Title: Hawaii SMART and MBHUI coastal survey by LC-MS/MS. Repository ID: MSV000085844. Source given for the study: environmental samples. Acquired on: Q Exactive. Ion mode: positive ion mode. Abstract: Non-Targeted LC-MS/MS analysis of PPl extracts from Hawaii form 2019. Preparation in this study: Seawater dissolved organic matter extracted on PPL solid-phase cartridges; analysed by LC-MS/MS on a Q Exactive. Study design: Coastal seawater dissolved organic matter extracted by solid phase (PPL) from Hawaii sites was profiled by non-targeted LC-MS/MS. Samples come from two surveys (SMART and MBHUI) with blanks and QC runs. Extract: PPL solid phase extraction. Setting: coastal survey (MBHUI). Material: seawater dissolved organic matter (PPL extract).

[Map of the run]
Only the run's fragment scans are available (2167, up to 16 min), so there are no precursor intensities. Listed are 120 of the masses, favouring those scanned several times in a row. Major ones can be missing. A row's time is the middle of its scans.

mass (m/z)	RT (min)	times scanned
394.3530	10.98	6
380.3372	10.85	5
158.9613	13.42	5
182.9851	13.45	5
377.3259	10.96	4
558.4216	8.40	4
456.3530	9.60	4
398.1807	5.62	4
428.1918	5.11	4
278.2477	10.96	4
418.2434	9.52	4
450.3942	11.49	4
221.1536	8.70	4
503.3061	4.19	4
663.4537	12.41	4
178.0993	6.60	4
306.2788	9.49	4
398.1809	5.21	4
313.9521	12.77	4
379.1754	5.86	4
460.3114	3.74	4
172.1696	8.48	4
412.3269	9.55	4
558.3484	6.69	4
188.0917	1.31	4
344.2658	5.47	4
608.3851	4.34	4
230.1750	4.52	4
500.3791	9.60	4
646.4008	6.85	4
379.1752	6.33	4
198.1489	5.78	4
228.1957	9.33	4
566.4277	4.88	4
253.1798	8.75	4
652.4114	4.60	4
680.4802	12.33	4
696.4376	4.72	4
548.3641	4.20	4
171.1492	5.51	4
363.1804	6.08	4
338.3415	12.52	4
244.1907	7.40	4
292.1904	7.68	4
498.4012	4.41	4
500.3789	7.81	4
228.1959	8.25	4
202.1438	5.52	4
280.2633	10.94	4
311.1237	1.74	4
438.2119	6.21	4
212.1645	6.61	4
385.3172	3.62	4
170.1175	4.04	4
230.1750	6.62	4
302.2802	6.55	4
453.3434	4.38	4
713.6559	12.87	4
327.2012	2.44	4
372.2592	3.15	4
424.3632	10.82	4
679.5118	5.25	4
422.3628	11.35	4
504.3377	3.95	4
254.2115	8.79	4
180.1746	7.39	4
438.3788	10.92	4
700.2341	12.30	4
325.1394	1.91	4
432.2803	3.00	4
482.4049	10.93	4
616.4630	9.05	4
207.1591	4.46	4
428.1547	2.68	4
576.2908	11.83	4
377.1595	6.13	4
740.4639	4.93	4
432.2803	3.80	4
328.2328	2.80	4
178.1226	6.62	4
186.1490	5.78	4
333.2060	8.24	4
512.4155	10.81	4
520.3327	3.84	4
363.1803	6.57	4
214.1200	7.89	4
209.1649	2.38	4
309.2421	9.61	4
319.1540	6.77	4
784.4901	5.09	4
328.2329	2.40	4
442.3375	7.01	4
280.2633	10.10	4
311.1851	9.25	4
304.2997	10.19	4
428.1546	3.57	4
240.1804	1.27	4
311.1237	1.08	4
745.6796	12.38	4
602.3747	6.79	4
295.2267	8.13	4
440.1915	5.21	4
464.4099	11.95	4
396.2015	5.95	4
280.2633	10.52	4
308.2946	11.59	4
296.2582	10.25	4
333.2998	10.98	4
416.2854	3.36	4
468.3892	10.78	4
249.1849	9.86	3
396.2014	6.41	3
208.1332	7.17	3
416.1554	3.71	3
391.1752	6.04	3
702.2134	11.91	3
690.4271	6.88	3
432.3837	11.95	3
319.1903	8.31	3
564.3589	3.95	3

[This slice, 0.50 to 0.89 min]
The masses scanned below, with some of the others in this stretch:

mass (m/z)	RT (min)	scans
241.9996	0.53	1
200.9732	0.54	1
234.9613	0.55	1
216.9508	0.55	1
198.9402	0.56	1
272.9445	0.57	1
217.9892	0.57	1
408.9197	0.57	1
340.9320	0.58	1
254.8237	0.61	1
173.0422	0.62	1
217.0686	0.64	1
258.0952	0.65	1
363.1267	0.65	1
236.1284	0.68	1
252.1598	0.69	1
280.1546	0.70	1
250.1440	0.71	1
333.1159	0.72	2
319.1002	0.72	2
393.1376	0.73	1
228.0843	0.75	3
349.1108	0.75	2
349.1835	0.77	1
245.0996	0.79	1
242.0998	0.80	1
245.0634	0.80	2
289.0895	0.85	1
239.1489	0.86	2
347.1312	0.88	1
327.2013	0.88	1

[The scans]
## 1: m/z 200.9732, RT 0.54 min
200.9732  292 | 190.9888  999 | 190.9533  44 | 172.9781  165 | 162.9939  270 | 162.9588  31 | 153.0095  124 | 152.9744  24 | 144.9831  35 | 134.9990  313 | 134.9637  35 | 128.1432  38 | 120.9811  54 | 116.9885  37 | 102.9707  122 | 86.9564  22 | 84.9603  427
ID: Reads as calcium adduct ion (CaC8H3NO3+).

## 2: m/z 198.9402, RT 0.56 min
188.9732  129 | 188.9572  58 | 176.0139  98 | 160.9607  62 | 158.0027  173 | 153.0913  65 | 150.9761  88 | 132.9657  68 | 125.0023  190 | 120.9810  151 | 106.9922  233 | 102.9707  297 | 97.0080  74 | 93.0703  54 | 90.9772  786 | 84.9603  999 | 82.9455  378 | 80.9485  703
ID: Reads as inorganic or metal-containing ion.

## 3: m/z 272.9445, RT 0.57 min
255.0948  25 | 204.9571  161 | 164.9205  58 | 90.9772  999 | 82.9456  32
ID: Reads as inorganic or metal-containing ion.

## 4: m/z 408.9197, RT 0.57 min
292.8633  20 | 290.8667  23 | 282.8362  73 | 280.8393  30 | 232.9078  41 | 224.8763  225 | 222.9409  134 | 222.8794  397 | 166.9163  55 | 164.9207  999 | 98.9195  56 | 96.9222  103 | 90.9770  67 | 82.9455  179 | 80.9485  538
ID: Reads as inorganic or metal-containing ion.

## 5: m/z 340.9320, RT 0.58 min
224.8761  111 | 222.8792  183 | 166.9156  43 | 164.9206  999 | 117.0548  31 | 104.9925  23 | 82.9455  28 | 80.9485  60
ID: Reads as inorganic or metal-containing ion.

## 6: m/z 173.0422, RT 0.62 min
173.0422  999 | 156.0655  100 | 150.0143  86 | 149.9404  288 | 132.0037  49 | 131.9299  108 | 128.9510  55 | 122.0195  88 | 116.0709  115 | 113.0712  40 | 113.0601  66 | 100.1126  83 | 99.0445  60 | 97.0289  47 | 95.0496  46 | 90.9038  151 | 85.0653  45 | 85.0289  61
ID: No annotation.

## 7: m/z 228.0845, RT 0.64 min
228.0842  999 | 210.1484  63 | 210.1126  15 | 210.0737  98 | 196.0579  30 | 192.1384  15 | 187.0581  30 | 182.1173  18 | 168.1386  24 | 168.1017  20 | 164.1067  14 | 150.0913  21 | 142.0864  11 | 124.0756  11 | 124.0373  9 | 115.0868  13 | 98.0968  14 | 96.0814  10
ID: C8H15NNaO5+; most likely C8H15NO5 as [M+Na]+. No structure assigned.
Peak assignments: 96.0814 = C6H10N+; 98.0968 = C6H12N+; 124.0373 = C4H7NNaO2+; 124.0756 = C7H10NO+; 142.0864 = C7H12NO2+ (CH3NaO3 lost); 187.0581 = C6H12NaO5+ (C2H3N lost); 196.0579 = C7H11NNaO4+ (CH4O lost); 210.0737 = C8H13NNaO4+ (H2O lost); 228.0842 = precursor

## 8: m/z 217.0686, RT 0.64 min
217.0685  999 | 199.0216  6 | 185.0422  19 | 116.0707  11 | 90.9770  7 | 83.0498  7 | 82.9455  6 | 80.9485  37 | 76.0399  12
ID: Reads as inorganic or metal-containing ion. A better scan would help confirm this.

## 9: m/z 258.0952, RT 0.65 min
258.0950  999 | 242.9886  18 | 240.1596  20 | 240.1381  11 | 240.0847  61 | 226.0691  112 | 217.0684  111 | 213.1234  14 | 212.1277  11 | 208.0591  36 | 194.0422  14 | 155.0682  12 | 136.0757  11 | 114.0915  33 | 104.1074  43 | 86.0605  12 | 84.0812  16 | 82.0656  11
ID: Precursor loses H2O to 240.0847, CH4O to 226.0691. By mass alone: 114.0915 C6H12NO+, 104.1074 C5H14NO+, 86.0605 C4H8NO+, 84.0812 C5H10N+, 82.0656 C5H8N+. Commonly read as 104.1074 (choline), though other structures fit. Ranked ion formulas (unconfirmed): C9H17NNaO6+ 0.49; C15H16NOS+ 0.11.

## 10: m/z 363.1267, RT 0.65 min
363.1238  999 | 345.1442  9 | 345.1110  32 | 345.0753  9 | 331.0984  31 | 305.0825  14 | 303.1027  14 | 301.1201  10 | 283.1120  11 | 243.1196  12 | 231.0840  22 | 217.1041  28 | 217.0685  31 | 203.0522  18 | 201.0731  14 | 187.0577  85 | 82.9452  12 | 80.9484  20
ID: Precursor loses C6H10O4 to 217.0685.

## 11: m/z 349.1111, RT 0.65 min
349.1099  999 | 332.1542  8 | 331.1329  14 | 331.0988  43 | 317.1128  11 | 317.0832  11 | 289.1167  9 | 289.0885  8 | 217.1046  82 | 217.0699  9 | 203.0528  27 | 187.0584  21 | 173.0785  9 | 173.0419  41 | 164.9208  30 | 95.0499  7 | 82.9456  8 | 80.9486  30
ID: Best ion formula, uncertain: C12H22NaO10+. A better scan would help confirm this.
Structure candidates for C12H22O10 [M+Na]+, most likely first: 5% OCC1OC(OC2C(CO)OCC(O)C2O)C(O)C(O)C1O; 4% beta-Glcp-(1->3)-Fucp, CC1OC(O)C(O)C(OC2OC(CO)C(O)C(O)C2O)C1O; 4% CC1OC(OC2C(O)C(O)C(O)C(O)C2O)C(O)C(O)C1O; 3% beta-Fucp-(1->3)-Glcp, CC1OC(OC2C(O)C(O)OC(CO)C2O)C(O)C(O)C1O; 3% CC1C(O)C(O)OC(OC2OC(CO)C(O)C(O)C2O)C1O; 81% none of these
Peak assignments: 95.0499 = C6H7O+; 173.0419 = C5H10NaO5+; 173.0785 = C6H14NaO4+; 187.0584 = C6H12NaO5+; 203.0528 = C6H12NaO6+; 217.0699 = C7H14NaO6+; 217.1046 = C8H18NaO5+; 349.1099 = precursor

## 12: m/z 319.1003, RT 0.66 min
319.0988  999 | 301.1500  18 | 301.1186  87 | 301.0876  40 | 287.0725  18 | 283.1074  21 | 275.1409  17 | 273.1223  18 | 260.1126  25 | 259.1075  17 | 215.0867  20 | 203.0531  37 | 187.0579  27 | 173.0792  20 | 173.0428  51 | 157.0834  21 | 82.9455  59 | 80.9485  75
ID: Precursor loses C5H8O4 to 187.0579, C6H10O4 to 173.0428.

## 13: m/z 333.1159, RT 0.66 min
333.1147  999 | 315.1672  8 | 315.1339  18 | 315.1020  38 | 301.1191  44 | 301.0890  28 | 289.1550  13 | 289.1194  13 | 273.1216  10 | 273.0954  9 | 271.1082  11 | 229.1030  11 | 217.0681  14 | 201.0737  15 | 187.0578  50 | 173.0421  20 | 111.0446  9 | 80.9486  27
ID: Reads as calcium adduct ion (CaC12H25N2O4S+).

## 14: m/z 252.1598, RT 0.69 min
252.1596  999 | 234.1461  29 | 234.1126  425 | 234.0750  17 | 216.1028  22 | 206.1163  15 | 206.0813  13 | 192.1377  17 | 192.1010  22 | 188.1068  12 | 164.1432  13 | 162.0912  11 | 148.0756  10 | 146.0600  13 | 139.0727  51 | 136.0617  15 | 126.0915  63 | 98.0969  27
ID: Best ion formula, uncertain: C14H22NO3+.

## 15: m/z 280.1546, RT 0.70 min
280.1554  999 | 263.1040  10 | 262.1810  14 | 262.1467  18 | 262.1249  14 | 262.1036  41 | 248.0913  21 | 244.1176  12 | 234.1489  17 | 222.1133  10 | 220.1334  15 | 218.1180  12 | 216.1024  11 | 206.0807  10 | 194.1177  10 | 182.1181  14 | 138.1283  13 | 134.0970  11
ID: Best ion formula, uncertain: C15H22NO4+.
Peak assignments: 134.0970 = C9H12N+; 138.1283 = C9H16N+; 182.1181 = C10H16NO2+ (C5H6O2 lost); 194.1177 = C11H16NO2+ (C4H6O2 lost); 216.1024 = C13H14NO2+; 218.1180 = C13H16NO2+ (C2H6O2 lost); 220.1334 = C13H18NO2+ (C2H4O2 lost); 222.1133 = C12H16NO3+ (C3H6O lost); 234.1489 = C14H20NO2+ (CH2O2 lost); 280.1554 = precursor

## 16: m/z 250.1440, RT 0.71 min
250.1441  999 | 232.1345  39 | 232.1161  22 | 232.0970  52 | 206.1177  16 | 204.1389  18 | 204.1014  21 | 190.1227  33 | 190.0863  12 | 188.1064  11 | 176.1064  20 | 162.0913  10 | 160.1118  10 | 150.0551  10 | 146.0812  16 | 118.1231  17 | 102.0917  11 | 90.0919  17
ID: Best ion formula, uncertain: C14H20NO3+.
Peak assignments: 90.0919 = C4H12NO+; 102.0917 = C5H12NO+; 118.1231 = C6H16NO+; 146.0812 = C6H12NO3+; 150.0551 = C8H8NO2+; 160.1118 = C11H14N+ (C3H6O3 lost); 162.0913 = C10H12NO+ (C4H8O2 lost); 190.0863 = C11H12NO2+ (C3H8O lost); 190.1227 = C12H16NO+ (C2H4O2 lost); 204.1389 = C13H18NO+ (CH2O2 lost); 206.1177 = C12H16NO2+ (C2H4O lost); 232.1345 = C14H18NO2+ (H2O lost); 250.1441 = precursor

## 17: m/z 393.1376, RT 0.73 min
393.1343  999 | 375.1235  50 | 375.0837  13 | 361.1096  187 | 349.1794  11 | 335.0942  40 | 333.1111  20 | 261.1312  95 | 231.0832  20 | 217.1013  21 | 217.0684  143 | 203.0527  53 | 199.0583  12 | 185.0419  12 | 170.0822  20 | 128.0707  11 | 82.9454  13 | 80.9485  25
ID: By mass alone: 170.0822 C8H12NO3+, 128.0707 C6H10NO2+.

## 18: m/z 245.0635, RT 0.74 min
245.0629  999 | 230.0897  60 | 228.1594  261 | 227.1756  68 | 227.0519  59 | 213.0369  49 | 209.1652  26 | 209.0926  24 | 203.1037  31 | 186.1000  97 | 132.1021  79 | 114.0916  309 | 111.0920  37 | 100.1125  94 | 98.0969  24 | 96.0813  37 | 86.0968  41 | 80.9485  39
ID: Precursor loses CH4O to 213.0369.

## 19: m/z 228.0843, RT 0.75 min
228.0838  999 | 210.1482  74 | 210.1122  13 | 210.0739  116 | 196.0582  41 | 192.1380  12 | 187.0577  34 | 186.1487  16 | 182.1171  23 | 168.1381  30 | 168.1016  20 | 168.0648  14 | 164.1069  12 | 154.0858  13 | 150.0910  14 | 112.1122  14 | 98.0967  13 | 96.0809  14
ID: C8H15NNaO5+; most likely C8H15NO5 as [M+Na]+. No structure assigned.
Peak assignments: 96.0809 = C6H10N+; 98.0967 = C6H12N+; 154.0858 = C8H12NO2+; 187.0577 = C6H12NaO5+ (C2H3N lost); 196.0582 = C7H11NNaO4+ (CH4O lost); 210.0739 = C8H13NNaO4+ (H2O lost); 228.0838 = precursor

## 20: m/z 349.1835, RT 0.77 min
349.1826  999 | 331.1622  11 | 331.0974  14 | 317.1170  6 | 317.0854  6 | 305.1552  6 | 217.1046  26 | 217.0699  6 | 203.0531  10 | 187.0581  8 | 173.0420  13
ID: Likely heptaethylene glycol, OCCOCCOCCOCCOCCOCCOCCO (C14H30O8, [M+Na]+). Another ion of the same compound would help confirm this.
Peak assignments: 173.0420 = C5H10NaO5+; 187.0581 = C6H12NaO5+; 203.0531 = C6H12NaO6+; 217.0699 = C7H14NaO6+; 217.1046 = C8H18NaO5+; 349.1826 = precursor

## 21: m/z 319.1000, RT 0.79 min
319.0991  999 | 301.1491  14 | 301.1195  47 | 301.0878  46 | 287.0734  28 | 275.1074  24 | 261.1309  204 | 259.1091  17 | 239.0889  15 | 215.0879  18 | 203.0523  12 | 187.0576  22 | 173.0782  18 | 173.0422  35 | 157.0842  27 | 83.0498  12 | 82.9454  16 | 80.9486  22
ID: Ion formula C11H20NaO9+; adduct and structure open. A better scan would help confirm this.

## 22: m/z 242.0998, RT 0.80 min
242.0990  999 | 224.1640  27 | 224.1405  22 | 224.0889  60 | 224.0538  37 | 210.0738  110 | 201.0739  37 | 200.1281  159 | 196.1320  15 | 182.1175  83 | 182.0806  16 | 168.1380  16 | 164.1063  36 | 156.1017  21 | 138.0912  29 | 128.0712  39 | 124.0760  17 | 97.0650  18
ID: Precursor loses H2O to 224.0889, CH4O to 210.0738. By mass alone: 128.0712 C6H10NO2+, 97.0650 C6H9O+.

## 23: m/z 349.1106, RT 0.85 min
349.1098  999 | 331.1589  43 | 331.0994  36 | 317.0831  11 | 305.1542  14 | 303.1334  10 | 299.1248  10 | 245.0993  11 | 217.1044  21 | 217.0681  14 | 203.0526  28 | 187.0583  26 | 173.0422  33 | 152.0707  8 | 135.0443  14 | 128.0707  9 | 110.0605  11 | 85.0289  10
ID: C12H22NaO10+; most likely C12H22O10 as [M+Na]+. No structure assigned.

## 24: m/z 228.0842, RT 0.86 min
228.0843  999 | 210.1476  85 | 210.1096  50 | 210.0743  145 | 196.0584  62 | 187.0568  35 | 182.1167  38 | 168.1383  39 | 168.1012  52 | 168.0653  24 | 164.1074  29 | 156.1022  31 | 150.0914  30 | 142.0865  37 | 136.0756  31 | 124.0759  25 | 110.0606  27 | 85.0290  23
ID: C8H15NNaO5+; most likely C8H15NO5 as [M+Na]+. No structure assigned.
Peak assignments: 85.0290 = C4H5O2+; 110.0606 = C6H8NO+; 124.0759 = C7H10NO+; 136.0756 = C8H10NO+; 142.0865 = C7H12NO2+ (CH3NaO3 lost); 168.0653 = C8H10NO3+; 196.0584 = C7H11NNaO4+ (CH4O lost); 210.0743 = C8H13NNaO4+ (H2O lost); 228.0843 = precursor

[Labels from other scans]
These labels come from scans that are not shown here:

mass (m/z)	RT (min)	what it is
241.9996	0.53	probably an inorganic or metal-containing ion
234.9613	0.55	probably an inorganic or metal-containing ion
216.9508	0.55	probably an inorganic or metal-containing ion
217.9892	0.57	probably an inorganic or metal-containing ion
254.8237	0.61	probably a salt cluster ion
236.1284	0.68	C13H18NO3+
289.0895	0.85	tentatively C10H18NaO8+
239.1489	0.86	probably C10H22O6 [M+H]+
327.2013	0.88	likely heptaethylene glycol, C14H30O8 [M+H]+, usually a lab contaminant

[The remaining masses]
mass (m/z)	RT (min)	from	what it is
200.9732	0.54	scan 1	probably a calcium adduct ion
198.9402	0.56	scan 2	probably an inorganic or metal-containing ion
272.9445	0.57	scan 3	probably an inorganic or metal-containing ion
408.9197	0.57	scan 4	probably an inorganic or metal-containing ion
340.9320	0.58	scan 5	probably an inorganic or metal-containing ion
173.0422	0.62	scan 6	unknown
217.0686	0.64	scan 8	probably an inorganic or metal-containing ion
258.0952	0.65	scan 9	unknown
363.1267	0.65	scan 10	unknown
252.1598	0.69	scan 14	tentatively C14H22NO3+
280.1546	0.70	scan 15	tentatively C15H22NO4+
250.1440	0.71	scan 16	tentatively C14H20NO3+
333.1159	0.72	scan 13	probably a calcium adduct ion
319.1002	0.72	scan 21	probably C11H20NaO9+
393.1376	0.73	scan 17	unknown
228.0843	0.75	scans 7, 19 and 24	probably C8H15NO5 [M+Na]+
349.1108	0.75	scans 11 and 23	probably C12H22O10 [M+Na]+
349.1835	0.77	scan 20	likely heptaethylene glycol, C14H30O8 [M+Na]+, usually a lab contaminant
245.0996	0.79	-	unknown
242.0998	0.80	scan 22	unknown
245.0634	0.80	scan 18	unknown
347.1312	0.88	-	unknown